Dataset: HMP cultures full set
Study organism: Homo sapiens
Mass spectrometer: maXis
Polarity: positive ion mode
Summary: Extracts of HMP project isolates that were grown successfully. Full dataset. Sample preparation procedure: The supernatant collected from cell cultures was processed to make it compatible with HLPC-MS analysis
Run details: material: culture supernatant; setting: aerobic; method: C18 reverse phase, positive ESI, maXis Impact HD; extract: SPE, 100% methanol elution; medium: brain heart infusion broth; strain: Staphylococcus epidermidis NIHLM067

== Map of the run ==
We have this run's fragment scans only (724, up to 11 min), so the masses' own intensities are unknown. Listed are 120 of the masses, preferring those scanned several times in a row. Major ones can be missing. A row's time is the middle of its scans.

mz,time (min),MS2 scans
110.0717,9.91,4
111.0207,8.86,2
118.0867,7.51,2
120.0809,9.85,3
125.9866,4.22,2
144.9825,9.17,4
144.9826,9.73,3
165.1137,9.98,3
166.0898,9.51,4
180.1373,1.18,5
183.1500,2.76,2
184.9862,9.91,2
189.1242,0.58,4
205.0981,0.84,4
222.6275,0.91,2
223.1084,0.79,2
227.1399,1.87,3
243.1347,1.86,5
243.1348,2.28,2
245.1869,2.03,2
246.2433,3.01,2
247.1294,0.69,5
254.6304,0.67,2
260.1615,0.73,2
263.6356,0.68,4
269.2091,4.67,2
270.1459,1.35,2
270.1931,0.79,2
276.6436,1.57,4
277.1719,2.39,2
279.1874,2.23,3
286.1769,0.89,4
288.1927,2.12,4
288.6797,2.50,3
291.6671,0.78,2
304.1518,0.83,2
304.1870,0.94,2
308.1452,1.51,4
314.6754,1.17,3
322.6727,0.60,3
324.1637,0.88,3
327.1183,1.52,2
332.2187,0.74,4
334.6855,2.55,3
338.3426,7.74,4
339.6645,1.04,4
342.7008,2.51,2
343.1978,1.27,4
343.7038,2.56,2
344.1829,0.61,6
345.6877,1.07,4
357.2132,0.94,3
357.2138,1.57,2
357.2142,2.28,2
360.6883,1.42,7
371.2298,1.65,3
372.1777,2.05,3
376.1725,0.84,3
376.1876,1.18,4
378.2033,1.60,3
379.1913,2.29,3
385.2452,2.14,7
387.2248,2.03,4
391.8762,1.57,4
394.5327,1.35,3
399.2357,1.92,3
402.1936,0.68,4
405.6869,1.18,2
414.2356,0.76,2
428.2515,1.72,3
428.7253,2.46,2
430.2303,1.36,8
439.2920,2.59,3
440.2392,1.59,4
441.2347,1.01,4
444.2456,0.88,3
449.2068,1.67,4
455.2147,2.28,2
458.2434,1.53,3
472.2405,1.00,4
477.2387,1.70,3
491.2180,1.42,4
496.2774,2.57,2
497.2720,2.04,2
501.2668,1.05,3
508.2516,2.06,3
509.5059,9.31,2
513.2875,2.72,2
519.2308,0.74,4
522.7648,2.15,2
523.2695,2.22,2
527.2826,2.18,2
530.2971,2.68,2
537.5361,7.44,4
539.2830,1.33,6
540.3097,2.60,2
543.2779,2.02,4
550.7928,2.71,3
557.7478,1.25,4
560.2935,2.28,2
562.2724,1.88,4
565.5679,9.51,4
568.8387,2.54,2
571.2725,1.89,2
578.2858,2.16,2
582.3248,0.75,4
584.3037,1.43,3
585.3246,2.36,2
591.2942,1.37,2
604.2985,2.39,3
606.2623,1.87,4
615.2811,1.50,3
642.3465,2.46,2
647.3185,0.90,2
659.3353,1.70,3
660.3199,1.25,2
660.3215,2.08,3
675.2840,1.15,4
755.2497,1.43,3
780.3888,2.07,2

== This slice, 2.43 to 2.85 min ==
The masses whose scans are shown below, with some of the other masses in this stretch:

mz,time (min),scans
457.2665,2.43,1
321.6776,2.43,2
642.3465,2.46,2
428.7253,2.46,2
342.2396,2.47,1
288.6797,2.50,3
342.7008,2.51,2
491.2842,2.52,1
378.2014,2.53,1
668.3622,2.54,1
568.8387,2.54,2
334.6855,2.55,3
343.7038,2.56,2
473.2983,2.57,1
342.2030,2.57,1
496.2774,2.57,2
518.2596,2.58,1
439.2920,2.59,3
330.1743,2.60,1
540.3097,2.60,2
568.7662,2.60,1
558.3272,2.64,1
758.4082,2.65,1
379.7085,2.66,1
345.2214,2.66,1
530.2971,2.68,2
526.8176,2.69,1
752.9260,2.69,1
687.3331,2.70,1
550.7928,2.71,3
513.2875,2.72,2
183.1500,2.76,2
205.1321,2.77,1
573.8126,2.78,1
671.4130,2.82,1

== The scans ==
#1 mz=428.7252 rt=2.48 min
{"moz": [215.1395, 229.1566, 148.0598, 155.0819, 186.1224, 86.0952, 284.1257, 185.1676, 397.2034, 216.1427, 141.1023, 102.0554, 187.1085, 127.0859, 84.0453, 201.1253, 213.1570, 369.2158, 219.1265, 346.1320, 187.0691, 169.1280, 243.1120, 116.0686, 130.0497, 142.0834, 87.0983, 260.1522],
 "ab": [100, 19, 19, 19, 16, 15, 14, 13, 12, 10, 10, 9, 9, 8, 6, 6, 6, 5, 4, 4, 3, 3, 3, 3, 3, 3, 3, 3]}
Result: Fragments with one fitting formula: 102.0554 C4H8NO2+, 86.0952 C5H12N+, 84.0453 C4H6NO+. Possible markers: 86.0952 (leucine or isoleucine immonium). Formula: undetermined. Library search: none.

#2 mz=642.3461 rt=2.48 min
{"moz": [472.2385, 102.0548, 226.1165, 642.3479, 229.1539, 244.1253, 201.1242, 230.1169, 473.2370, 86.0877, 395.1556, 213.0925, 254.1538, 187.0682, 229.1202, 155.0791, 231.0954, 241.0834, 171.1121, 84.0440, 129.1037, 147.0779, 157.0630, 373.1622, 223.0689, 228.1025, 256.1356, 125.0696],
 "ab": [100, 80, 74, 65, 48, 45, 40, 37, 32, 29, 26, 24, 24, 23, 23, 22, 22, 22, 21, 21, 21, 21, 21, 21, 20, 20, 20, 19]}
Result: Likely formula C28H47N7O10 ([M+H]+, ion C28H48N7O10+). This scan alone may not settle the call. Estimated probability 0.90.
Assigned peaks: 84.0440 = C4H6NO+ | 102.0548 = C4H8NO2+ | 125.0696 = C6H9N2O+ | 147.0779 = C8H9N3+• | 155.0791 = C5H9N5O+• | 157.0630 = C9H7N3+• | 171.1121 = C8H15N2O2+ | 187.0682 = C5H9N5O3+• | 201.1242 = C9H17N2O3+ | 228.1025 = C14H14NO2+ | 229.1539 = C11H21N2O3+ | 230.1169 = C14H16NO2+ | 244.1253 = C5H18N5O6+ | 254.1538 = C17H20NO+ | 395.1556 = C17H23N4O7+ | 642.3479 = C28H48N7O10+ (precursor)

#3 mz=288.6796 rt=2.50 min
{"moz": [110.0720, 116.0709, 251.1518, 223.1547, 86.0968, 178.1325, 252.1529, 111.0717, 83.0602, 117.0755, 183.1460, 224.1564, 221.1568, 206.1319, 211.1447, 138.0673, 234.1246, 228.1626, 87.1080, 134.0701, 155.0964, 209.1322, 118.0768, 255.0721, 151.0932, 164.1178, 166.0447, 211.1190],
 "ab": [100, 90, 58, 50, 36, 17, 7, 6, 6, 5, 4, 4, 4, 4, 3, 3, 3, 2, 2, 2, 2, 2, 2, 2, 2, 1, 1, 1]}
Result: Fragments with one fitting formula: 86.0968 C5H12N+, 83.0602 C4H7N2+. Possible markers: 86.0968 (leucine or isoleucine immonium). Formula: undetermined. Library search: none.

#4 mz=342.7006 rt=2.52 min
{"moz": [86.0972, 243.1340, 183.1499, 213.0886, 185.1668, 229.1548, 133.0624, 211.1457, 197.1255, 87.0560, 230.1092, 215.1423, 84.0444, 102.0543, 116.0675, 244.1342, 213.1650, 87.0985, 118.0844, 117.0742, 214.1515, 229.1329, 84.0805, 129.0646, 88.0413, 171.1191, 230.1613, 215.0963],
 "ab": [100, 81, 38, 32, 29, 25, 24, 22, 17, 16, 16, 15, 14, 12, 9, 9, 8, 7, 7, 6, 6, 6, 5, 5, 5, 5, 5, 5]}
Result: Fragments with one fitting formula: 102.0543 C4H8NO2+, 87.0560 C3H7N2O+, 86.0972 C5H12N+, 84.0805 C5H10N+, 84.0444 C4H6NO+. Possible markers: 86.0972 (leucine or isoleucine immonium). Formula: undetermined. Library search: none.

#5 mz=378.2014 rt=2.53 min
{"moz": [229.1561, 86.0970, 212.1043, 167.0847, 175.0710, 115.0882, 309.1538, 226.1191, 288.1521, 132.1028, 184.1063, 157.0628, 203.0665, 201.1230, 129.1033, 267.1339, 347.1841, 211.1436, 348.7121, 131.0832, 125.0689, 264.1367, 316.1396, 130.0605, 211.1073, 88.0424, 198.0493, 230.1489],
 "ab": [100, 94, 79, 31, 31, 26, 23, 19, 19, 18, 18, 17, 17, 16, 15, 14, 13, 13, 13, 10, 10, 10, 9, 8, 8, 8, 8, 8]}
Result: Best ion formula, uncertain: C19H28N3O5+. Another ion of the same compound would help confirm this. Estimated probability 0.54.
Assigned peaks: 86.0970 = C5H12N+ | 130.0605 = C4H8N3O2+ | 157.0628 = C9H7N3+• | 167.0847 = C13H11+ | 175.0710 = C6H11N2O4+ | 184.1063 = C8H14N3O2+ | 198.0493 = C7H8N3O4+ | 201.1230 = C9H17N2O3+ | 203.0665 = C7H11N2O5+ | 211.1073 = C10H15N2O3+ | 211.1436 = C11H19N2O2+ | 212.1043 = C11H16O4+• | 229.1561 = C14H19N3+• | 230.1489 = C10H20N3O3+ | 264.1367 = C18H18NO+ | 267.1339 = C13H19N2O4+ | 309.1538 = C16H23NO5+• | 347.1841 = C18H25N3O4+•

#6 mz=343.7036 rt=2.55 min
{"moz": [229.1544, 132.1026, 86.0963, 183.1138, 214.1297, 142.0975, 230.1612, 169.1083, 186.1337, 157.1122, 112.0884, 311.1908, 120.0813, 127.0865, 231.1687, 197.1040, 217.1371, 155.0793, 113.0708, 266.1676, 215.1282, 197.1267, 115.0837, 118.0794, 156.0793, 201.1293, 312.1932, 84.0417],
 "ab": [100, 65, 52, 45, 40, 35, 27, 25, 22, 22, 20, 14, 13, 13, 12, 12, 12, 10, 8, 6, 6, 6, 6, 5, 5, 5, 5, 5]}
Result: Fragments with one fitting formula: 132.1026 C6H14NO2+, 120.0813 C8H10N+, 113.0708 C5H9N2O+, 86.0963 C5H12N+. Possible markers: 86.0963 (leucine or isoleucine immonium). Formula: undetermined. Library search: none.

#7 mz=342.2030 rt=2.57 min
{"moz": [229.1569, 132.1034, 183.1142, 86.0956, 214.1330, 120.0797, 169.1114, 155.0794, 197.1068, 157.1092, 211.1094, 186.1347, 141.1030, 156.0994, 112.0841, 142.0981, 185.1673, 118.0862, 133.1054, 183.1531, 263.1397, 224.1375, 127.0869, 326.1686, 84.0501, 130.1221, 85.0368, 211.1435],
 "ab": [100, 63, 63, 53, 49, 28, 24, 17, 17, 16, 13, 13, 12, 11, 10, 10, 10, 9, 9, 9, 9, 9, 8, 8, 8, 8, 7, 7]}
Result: Likely formula C16H27N3O5 ([M+H]+, ion C16H28N3O5+). This scan alone may not settle the call. Estimated probability 0.77.
Assigned peaks: 86.0956 = C5H12N+ | 118.0862 = C5H12NO2+ | 120.0797 = C8H10N+ | 127.0869 = C6H11N2O+ | 130.1221 = C7H16NO+ | 141.1030 = C7H13N2O+ | 197.1068 = C13H13N2+ | 211.1094 = C13H13N3+• | 211.1435 = C11H19N2O2+ | 214.1330 = C13H16N3+ | 224.1375 = C11H18N3O2+ | 229.1569 = C14H19N3+• | 263.1397 = C14H19N2O3+ | 326.1686 = C15H24N3O5+

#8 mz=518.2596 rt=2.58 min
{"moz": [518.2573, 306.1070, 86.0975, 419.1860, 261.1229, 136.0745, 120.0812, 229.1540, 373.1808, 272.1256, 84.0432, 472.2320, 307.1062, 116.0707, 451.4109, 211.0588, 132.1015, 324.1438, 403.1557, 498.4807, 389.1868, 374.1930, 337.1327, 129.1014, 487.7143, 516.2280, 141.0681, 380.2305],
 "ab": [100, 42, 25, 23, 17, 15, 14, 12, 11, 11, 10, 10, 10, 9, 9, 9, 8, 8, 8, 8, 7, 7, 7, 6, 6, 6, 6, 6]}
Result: Fragments with one fitting formula: 120.0812 C8H10N+, 116.0707 C5H10NO2+. Possible markers: 120.0812 (phenylalanine immonium). Formula: undetermined. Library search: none.

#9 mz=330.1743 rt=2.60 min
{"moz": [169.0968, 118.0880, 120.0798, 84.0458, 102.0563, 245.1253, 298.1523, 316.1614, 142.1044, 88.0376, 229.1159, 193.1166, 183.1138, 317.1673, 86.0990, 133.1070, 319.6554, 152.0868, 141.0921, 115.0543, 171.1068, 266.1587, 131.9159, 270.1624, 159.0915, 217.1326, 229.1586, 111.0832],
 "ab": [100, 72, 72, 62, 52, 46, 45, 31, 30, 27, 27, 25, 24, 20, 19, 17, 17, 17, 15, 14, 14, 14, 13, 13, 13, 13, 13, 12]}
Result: Losses from the precursor: CH2O2 + H2O to 266.1587. Fragments with one fitting formula: 115.0543 C9H7+. Formula: undetermined. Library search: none.

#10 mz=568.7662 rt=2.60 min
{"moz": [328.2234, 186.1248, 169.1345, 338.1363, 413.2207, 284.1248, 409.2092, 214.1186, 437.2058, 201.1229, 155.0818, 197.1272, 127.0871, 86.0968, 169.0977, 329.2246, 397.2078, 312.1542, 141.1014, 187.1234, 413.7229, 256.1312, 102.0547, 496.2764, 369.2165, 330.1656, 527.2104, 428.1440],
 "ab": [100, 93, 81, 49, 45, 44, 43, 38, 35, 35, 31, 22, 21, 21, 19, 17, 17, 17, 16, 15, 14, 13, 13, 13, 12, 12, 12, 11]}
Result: Fragments with one fitting formula: 127.0871 C6H11N2O+, 102.0547 C4H8NO2+, 86.0968 C5H12N+. Possible markers: 86.0968 (leucine or isoleucine immonium). Formula: undetermined. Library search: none.

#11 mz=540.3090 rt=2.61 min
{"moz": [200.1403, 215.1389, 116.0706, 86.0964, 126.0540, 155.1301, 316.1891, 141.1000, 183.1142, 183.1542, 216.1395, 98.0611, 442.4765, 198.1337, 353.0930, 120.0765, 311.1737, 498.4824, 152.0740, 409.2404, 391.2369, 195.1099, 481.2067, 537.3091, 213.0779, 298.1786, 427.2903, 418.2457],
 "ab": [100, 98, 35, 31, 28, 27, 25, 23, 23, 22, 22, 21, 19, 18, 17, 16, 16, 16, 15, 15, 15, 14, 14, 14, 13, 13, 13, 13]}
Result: Fragments with one fitting formula: 116.0706 C5H10NO2+, 86.0964 C5H12N+. Possible markers: 86.0964 (leucine or isoleucine immonium). Formula: undetermined. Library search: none.

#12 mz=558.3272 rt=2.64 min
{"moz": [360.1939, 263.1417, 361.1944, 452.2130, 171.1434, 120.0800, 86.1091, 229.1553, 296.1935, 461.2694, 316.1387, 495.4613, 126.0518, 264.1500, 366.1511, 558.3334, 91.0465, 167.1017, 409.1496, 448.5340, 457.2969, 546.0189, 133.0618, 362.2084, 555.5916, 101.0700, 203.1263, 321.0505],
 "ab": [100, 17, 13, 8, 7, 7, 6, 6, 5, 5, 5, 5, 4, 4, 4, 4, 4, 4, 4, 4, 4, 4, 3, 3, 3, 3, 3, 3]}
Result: Best ion formula, uncertain: C29H44N5O6+. Estimated probability 0.60.
Assigned peaks: 120.0800 = C8H10N+ | 229.1553 = C11H21N2O3+ | 263.1417 = C19H19O+ | 316.1387 = C15H18N5O3+ | 360.1939 = C21H28O5+• | 558.3334 = C29H44N5O6+ (precursor)

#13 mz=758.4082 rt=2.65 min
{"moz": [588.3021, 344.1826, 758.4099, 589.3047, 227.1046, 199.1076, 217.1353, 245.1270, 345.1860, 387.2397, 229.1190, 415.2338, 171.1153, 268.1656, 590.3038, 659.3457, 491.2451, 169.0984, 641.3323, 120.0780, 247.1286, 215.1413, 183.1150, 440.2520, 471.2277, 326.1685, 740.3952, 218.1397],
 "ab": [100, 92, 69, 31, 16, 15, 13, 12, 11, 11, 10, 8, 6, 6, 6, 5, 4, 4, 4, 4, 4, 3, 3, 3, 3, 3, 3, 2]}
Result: Likely formula C37H55N7O10 ([M+H]+, ion C37H56N7O10+). Estimated probability 0.86.
Assigned peaks: 171.1153 = C13H15+ | 199.1076 = C9H15N2O3+ | 245.1270 = C14H17N2O2+ | 268.1656 = C13H22N3O3+ | 758.4099 = C37H56N7O10+ (precursor)
Chance of each structure for C37H55N7O10 [M+H]+: CC(NC(=O)C(N)C(C)C)C(=O)N1CCCC1C(=O)NC(Cc1ccccc1)C(=O)N1CCCC1C(=O)NC(CCC(=O)O)C(=O)NC(C(=O)O)C(C)C (in silico), p=0.22 | other, p=0.78

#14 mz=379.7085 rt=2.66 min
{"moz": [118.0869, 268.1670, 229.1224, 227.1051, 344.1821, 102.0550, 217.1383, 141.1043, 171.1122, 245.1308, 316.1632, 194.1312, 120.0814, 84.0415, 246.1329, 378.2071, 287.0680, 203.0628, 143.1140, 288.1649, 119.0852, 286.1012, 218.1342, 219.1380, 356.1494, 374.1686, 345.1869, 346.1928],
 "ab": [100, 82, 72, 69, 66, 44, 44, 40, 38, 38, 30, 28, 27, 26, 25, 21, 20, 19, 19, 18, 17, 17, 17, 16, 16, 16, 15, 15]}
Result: Fragments with one fitting formula: 120.0814 C8H10N+, 119.0852 C9H11+, 118.0869 C5H12NO2+, 102.0550 C4H8NO2+. Possible markers: 120.0814 (phenylalanine immonium). Formula: undetermined. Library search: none.

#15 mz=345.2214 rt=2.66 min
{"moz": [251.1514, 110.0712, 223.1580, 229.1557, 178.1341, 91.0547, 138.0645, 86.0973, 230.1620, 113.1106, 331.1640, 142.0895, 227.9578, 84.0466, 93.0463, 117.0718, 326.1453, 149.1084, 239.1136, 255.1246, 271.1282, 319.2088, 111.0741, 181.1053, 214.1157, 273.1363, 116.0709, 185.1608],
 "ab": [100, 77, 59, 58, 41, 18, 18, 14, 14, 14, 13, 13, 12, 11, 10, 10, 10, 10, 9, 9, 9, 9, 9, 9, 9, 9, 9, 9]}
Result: Fragments with one fitting formula: 116.0709 C5H10NO2+, 91.0547 C7H7+, 86.0973 C5H12N+. Possible markers: 91.0547 (benzyl or tropylium). Formula: undetermined. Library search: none.

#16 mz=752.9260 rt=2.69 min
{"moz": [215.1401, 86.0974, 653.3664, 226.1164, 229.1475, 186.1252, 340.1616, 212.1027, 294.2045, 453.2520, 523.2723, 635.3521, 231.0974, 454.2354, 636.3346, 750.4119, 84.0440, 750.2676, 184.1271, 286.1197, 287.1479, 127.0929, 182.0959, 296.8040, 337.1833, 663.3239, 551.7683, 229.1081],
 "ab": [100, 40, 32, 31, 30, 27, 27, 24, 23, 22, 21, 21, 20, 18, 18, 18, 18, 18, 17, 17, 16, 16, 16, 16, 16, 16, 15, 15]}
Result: Fragments with one fitting formula: 86.0974 C5H12N+, 84.0440 C4H6NO+. Possible markers: 86.0974 (leucine or isoleucine immonium), 84.0440 (glutamate or glutamine fragment). Formula: undetermined. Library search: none.

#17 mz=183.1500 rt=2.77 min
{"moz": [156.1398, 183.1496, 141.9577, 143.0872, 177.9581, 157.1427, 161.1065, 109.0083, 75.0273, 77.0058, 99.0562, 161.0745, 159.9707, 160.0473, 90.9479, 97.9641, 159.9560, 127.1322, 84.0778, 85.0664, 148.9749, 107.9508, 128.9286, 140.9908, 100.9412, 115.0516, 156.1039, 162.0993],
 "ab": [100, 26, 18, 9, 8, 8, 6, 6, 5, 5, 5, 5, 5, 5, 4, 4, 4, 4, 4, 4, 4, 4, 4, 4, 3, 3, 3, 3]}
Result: Composition C10H19N2O+; not identified further. This scan alone may not settle the call.

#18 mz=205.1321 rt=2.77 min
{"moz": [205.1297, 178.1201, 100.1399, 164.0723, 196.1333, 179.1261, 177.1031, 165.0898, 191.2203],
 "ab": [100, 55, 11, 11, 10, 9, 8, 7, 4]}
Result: Composition C10H18N2NaO+; not identified further. This scan alone may not settle the call.

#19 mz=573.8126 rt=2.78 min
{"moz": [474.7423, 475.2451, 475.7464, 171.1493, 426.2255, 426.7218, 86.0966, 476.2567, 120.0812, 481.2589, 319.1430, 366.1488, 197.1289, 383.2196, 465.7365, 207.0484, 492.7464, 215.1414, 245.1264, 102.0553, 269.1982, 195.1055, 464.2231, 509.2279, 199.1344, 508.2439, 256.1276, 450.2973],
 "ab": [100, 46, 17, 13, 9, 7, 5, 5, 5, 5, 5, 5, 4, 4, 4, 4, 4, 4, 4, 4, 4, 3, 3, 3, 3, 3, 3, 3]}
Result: Fragments with one fitting formula: 120.0812 C8H10N+, 86.0966 C5H12N+. Formula: undetermined. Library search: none.

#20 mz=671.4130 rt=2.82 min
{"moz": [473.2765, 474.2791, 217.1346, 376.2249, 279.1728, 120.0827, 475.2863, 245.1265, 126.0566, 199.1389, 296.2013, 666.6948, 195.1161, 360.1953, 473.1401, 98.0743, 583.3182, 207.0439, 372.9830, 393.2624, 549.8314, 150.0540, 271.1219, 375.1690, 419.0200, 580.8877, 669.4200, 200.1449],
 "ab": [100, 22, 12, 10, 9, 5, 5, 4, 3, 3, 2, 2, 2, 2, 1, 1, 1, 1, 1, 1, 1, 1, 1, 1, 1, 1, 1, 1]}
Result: [M+H]+ of C35H54N6O7; a weak lead is CC(C)CC(NC(=O)C(Cc1ccccc1)NC(=O)C1CCCN1C(=O)C1CCCN1C(=O)C(NC(=O)C(N)C(C)C)C(C)C)C(=O)O or something close to it. Estimated probability 0.57.
Assigned peaks: 217.1346 = C13H17N2O+ | 279.1728 = C20H23O+ | 473.2765 = C25H37N4O5+

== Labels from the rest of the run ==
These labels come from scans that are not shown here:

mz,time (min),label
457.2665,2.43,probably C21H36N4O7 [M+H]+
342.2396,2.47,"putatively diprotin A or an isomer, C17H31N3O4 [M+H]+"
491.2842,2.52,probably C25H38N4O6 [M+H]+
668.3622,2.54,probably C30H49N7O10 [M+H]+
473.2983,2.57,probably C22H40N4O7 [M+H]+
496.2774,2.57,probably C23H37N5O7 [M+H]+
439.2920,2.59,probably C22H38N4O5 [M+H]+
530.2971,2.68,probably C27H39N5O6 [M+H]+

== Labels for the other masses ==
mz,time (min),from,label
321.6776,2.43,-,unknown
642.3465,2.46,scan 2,probably C28H47N7O10 [M+H]+
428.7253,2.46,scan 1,unknown
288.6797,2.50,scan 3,unknown
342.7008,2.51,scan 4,unknown
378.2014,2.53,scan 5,tentatively C19H28N3O5+
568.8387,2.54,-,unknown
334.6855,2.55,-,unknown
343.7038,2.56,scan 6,unknown
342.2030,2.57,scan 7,probably C16H27N3O5 [M+H]+
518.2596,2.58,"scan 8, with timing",probably [M+Na]+ of the molecule that gives 496.2774 (C23H37N5O7)
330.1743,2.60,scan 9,unknown
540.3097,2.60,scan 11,unknown
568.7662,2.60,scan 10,unknown
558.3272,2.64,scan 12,tentatively C29H44N5O6+
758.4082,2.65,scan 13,probably C37H55N7O10 [M+H]+
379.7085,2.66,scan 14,unknown
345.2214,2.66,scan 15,unknown
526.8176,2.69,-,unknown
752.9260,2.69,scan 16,unknown
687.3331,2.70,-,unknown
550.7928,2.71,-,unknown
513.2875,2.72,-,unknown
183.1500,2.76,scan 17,probably C10H19N2O+
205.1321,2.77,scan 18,probably C10H18N2NaO+
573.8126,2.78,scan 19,unknown
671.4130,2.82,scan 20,"tentatively CC(C)CC(NC(=O)C(Cc1ccccc1)NC(=O)C1CCCN1C(=O)C1CCCN1C(=O)C(NC(=O)C(N)C(C)C)C(C)C)C(=O)O or an isomer, C35H54N6O7 [M+H]+"

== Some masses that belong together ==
- At 2.57 min, 2 masses probably come from one molecule, C23H37N5O7: 496.2774 [M+H]+ and 518.2596 [M+Na]+.